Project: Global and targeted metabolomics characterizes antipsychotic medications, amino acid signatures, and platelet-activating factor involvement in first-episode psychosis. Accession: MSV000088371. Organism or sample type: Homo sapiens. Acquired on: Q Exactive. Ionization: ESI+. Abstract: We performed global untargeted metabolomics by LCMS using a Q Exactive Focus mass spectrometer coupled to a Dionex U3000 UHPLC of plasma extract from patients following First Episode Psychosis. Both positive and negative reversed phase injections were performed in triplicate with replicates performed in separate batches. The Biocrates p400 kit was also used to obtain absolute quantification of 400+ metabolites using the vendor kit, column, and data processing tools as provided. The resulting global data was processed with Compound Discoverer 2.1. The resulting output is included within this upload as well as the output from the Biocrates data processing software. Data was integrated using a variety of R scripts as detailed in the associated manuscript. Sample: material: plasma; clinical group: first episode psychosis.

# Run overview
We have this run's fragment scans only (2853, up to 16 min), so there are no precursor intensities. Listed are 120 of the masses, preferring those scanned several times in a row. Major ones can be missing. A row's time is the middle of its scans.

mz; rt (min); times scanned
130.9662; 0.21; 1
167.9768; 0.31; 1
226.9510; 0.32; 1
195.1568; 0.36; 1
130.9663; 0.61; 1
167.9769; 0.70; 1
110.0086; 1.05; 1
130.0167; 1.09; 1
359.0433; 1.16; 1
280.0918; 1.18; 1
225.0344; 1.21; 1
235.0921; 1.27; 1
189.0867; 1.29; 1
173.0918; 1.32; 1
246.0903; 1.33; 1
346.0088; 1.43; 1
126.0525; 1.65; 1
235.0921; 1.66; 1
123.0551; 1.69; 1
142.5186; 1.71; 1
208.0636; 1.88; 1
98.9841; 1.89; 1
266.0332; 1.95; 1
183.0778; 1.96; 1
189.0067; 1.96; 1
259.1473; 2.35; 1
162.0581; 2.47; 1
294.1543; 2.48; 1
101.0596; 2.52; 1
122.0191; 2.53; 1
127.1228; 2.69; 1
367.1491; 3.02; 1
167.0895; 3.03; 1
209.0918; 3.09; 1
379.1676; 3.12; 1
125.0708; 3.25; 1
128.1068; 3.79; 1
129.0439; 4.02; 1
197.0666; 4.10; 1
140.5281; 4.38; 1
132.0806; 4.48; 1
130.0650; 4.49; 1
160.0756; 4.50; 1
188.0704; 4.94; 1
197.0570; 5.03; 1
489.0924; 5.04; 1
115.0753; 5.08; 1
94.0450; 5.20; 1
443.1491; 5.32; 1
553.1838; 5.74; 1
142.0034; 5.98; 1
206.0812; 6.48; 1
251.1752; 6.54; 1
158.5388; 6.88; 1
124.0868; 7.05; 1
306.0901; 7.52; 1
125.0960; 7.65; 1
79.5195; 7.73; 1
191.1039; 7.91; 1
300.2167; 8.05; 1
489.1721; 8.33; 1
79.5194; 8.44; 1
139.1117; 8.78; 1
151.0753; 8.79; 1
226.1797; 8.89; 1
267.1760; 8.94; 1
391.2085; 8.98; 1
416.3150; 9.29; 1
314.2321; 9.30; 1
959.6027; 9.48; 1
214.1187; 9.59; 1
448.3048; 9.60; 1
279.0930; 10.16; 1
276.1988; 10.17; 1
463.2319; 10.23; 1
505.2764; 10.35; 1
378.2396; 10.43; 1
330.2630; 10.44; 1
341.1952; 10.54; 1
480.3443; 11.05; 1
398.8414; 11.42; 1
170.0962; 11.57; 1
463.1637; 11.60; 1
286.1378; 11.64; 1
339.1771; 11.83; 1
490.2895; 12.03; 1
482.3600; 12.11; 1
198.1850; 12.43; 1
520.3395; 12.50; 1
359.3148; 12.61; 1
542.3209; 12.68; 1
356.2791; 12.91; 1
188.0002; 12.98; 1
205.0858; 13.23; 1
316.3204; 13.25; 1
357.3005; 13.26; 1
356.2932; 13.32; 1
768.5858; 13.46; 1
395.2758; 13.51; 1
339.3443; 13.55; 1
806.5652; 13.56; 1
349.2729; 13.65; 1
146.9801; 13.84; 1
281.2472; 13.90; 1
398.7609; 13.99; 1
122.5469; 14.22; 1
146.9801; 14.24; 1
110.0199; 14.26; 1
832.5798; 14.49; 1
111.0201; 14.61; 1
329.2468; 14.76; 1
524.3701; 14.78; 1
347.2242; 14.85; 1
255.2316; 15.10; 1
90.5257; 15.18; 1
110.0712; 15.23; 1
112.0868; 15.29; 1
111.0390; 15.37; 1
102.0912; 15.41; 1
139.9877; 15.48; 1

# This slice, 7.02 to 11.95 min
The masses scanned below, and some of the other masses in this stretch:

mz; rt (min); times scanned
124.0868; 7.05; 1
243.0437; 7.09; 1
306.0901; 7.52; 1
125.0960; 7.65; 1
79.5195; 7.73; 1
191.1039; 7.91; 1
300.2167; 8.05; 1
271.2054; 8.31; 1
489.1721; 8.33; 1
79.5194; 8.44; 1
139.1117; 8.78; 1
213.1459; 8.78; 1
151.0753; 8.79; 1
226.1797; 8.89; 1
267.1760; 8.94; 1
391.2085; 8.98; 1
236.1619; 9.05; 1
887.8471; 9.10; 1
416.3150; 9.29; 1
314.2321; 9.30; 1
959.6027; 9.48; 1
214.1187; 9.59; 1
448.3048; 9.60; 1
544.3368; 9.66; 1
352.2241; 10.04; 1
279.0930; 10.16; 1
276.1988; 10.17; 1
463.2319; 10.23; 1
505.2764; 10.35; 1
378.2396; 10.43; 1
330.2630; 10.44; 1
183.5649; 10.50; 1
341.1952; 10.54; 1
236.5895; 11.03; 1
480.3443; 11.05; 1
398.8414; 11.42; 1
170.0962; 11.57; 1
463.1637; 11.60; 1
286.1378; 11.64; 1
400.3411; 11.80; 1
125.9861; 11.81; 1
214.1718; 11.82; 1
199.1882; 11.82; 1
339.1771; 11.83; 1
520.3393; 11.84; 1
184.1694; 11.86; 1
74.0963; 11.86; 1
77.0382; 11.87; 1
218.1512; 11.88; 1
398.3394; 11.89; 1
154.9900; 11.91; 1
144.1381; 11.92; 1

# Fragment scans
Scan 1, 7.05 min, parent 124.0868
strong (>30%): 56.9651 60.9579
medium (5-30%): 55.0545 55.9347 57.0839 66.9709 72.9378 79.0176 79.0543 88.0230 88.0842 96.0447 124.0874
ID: Ion formula C6H10N3+; adduct and structure open. This scan alone may not settle the call. Some main peaks are unassigned, so the spectrum may be mixed.

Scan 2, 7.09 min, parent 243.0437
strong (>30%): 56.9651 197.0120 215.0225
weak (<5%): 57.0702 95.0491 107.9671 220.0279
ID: Likely calcium adduct ion: CaC11H11N2O2+.

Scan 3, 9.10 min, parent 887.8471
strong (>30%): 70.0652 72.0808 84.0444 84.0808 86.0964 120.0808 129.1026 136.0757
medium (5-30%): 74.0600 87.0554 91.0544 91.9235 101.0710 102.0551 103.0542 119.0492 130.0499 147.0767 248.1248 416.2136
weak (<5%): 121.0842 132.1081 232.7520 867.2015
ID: Low-mass fragments fit 147.0767 C5H11N2O3+, 136.0757 C8H10NO+, 130.0499 C5H8NO3+, 129.1026 C6H13N2O+, 120.0808 C8H10N+, 103.0542 C8H7+, 102.0551 C4H8NO2+, 101.0710 C4H9N2O+, 91.0544 C7H7+, 87.0554 C3H7N2O+, 86.0964 C5H12N+, 84.0808 C5H10N+, 84.0444 C4H6NO+, 74.0600 C3H8NO+, 72.0808 C4H10N+, 70.0652 C4H8N+. Possible markers: 136.0757 (tyrosine immonium), 120.0808 (phenylalanine immonium), 91.0544 (benzyl or tropylium).

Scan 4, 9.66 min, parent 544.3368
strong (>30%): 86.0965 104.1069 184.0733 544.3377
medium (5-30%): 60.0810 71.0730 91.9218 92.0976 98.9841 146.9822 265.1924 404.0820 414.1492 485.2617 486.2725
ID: Likely the lipid LPC 20:4 (C28H50NO7P, [M+H]+).
Assigned peaks:
60.0810 C3H10N+
86.0965 C5H12N+
98.9841 H4O4P+
104.1069 C5H14NO+
184.0733 C5H15NO4P+
265.1924 C13H30O3P+
544.3377 C28H51NO7P+ precursor

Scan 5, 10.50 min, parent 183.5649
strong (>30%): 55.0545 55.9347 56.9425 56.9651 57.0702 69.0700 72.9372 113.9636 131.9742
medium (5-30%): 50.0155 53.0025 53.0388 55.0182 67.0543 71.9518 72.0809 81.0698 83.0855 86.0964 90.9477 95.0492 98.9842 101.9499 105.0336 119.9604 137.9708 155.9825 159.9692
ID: No confident match or formula.

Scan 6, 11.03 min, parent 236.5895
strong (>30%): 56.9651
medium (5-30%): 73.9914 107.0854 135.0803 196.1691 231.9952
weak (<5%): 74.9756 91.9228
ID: No annotation.

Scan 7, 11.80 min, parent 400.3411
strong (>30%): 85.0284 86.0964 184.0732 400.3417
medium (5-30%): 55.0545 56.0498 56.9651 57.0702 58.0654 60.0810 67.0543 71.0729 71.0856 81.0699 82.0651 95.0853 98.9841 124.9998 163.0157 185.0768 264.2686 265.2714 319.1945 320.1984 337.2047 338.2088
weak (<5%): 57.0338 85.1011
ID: Low-mass fragments fit 95.0853 C7H11+, 86.0964 C5H12N+, 85.0284 C4H5O2+, 82.0651 C5H8N+, 81.0699 C6H9+, 71.0856 C5H11+, 67.0543 C5H7+, 60.0810 C3H10N+, 58.0654 C3H8N+, 57.0702 C4H9+, 56.0498 C3H6N+, 55.0545 C4H7+. Possible markers: 85.0284 (the acylcarnitine marker).

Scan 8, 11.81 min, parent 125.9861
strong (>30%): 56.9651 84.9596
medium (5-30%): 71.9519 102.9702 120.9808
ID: Reads as inorganic or metal-containing ion.

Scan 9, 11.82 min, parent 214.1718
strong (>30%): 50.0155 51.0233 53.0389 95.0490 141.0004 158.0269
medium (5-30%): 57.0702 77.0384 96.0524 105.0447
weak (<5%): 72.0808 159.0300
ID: Unknown.

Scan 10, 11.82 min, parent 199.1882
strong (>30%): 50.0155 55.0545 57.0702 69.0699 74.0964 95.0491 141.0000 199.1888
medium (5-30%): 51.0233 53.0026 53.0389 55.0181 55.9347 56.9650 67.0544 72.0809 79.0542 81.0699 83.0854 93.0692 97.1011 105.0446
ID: Likely formula C12H23NO ([M+H]+, ion C12H24NO+). What was isolated is the M+1 isotope of that ion.

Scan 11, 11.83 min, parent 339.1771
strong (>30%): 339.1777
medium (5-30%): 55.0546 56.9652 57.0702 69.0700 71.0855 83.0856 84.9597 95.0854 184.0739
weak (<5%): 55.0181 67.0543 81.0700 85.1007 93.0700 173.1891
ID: Low-mass fragments fit 95.0854 C7H11+, 93.0700 C7H9+, 85.1007 C6H13+, 83.0856 C6H11+, 81.0700 C6H9+, 71.0855 C5H11+, 69.0700 C5H9+, 67.0543 C5H7+, 57.0702 C4H9+, 55.0546 C4H7+, 55.0181 C3H3O+.

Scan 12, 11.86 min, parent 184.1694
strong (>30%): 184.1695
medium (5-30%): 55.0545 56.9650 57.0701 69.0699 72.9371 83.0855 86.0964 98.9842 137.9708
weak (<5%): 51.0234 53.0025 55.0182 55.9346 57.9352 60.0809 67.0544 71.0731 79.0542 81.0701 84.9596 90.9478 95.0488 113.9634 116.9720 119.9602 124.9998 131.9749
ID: Likely formula C11H21NO ([M+H]+, ion C11H22NO+).
Assigned peaks:
51.0234 C4H3+
53.0025 C3HO+
55.0182 C3H3O+ loss of C8H19N
55.0545 C4H7+ loss of C7H15NO
57.0701 C4H9+ loss of C7H13NO
60.0809 C3H10N+ loss of C8H12O
67.0544 C5H7+ loss of C6H15NO
69.0699 C5H9+ loss of C6H13NO
79.0542 C6H7+
81.0701 C6H9+ loss of C5H13NO
83.0855 C6H11+ loss of C5H11NO
86.0964 C5H12N+ loss of C6H10O
95.0488 C6H7O+
184.1695 C11H22NO+ precursor

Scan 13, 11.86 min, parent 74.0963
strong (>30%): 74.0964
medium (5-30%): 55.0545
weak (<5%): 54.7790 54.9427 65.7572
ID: Ion formula C4H12N+; adduct and structure open. This scan alone may not settle the call.

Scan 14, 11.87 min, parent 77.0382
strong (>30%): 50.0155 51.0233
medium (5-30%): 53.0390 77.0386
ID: Tentatively Phenol, Oc1ccccc1 (C6H6O, [M+H-H2O]+).
Chance of each structure for C6H6O [M+H-H2O]+:
Phenol, Oc1ccccc1 (0.67)
other (0.33)
Assigned peaks:
50.0155 C4H2+•
51.0233 C4H3+ loss of C2H2
77.0386 C6H5+ precursor

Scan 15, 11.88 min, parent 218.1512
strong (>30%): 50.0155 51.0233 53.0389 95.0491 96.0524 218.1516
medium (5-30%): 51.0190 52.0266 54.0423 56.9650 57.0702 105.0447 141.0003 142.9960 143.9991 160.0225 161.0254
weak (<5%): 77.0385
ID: Likely formula C12H21NO ([M+Na]+, ion C12H21NNaO+). Another ion of the same compound would help confirm this.
Assigned peaks:
50.0155 C4H2+•
51.0233 C4H3+ loss of C8H18NNaO
53.0389 C4H5+ loss of C8H16NNaO
57.0702 C4H9+ loss of C8H12NNaO
77.0385 C6H5+
95.0491 C6H7O+ loss of C6H14NNa
218.1516 C12H21NNaO+ precursor

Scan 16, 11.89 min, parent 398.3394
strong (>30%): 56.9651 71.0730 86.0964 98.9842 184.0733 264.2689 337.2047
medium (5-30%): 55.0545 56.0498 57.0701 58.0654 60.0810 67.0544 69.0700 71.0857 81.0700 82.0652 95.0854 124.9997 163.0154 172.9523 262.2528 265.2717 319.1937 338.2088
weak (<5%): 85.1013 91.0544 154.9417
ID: Low-mass fragments fit 95.0854 C7H11+, 86.0964 C5H12N+, 82.0652 C5H8N+, 81.0700 C6H9+, 71.0857 C5H11+, 69.0700 C5H9+, 67.0544 C5H7+, 60.0810 C3H10N+, 58.0654 C3H8N+, 57.0701 C4H9+, 56.0498 C3H6N+, 55.0545 C4H7+.

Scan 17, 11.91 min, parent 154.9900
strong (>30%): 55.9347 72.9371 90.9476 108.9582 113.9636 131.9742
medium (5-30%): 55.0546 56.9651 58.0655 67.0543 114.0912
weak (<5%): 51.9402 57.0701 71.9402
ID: Reads as inorganic or metal-containing ion.

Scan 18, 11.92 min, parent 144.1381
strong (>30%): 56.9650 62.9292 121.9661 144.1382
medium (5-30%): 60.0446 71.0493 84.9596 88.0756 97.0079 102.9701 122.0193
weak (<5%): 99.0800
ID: Likely formula C8H17NO ([M+H]+, ion C8H18NO+). Some main peaks are unassigned, so the spectrum may be mixed.

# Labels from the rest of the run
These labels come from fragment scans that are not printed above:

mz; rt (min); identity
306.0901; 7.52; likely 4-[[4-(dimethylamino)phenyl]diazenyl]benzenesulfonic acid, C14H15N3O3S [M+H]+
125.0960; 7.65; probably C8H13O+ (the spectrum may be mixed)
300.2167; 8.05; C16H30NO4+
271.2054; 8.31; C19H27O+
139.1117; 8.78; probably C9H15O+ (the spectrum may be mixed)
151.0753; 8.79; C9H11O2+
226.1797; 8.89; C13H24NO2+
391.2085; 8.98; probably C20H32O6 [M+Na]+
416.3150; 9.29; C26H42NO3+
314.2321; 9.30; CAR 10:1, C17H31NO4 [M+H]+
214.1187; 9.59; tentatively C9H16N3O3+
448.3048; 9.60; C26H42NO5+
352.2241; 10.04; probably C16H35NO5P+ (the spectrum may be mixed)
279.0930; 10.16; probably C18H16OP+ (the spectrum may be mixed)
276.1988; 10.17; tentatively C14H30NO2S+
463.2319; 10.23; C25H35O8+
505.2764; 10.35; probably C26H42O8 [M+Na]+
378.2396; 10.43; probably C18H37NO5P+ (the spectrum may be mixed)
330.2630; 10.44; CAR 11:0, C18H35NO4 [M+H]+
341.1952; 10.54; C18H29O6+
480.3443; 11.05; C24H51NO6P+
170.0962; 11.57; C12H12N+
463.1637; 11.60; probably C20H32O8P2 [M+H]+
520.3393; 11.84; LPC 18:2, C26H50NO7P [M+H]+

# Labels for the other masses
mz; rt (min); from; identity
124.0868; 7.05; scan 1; probably C6H10N3+ (the spectrum may be mixed)
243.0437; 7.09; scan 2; probably a calcium adduct ion
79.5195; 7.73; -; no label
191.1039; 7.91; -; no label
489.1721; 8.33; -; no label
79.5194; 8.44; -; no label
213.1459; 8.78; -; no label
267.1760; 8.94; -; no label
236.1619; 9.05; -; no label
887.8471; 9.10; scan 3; no label
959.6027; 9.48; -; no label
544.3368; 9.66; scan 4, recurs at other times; likely LPC 20:4, C28H50NO7P [M+H]+ (perhaps background, or a peak's tail)
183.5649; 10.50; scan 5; no label
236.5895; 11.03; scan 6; no label
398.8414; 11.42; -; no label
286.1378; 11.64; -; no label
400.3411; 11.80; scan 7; no label
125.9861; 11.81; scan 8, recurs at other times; probably an inorganic or metal-containing ion (perhaps background, or a peak's tail)
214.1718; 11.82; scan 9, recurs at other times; no label (perhaps background, or a peak's tail)
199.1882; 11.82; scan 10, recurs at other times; perhaps an isotope peak of C12H24NO+ (perhaps background, or a peak's tail)
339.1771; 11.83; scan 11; no label
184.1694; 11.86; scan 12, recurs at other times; probably C11H21NO [M+H]+ (perhaps background, or a peak's tail)
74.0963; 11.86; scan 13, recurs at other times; probably C4H12N+ (perhaps background, or a peak's tail)
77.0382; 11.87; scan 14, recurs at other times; tentatively Phenol, C6H6O [M+H-H2O]+ (perhaps background, or a peak's tail)
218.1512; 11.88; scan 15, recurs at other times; probably C12H21NO [M+Na]+ (perhaps background, or a peak's tail)
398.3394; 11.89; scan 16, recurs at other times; no label (perhaps background, or a peak's tail)
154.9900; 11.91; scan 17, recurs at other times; probably an inorganic or metal-containing ion (perhaps background, or a peak's tail)
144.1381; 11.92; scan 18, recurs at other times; probably C8H17NO [M+H]+ (the spectrum may be mixed) (perhaps background, or a peak's tail)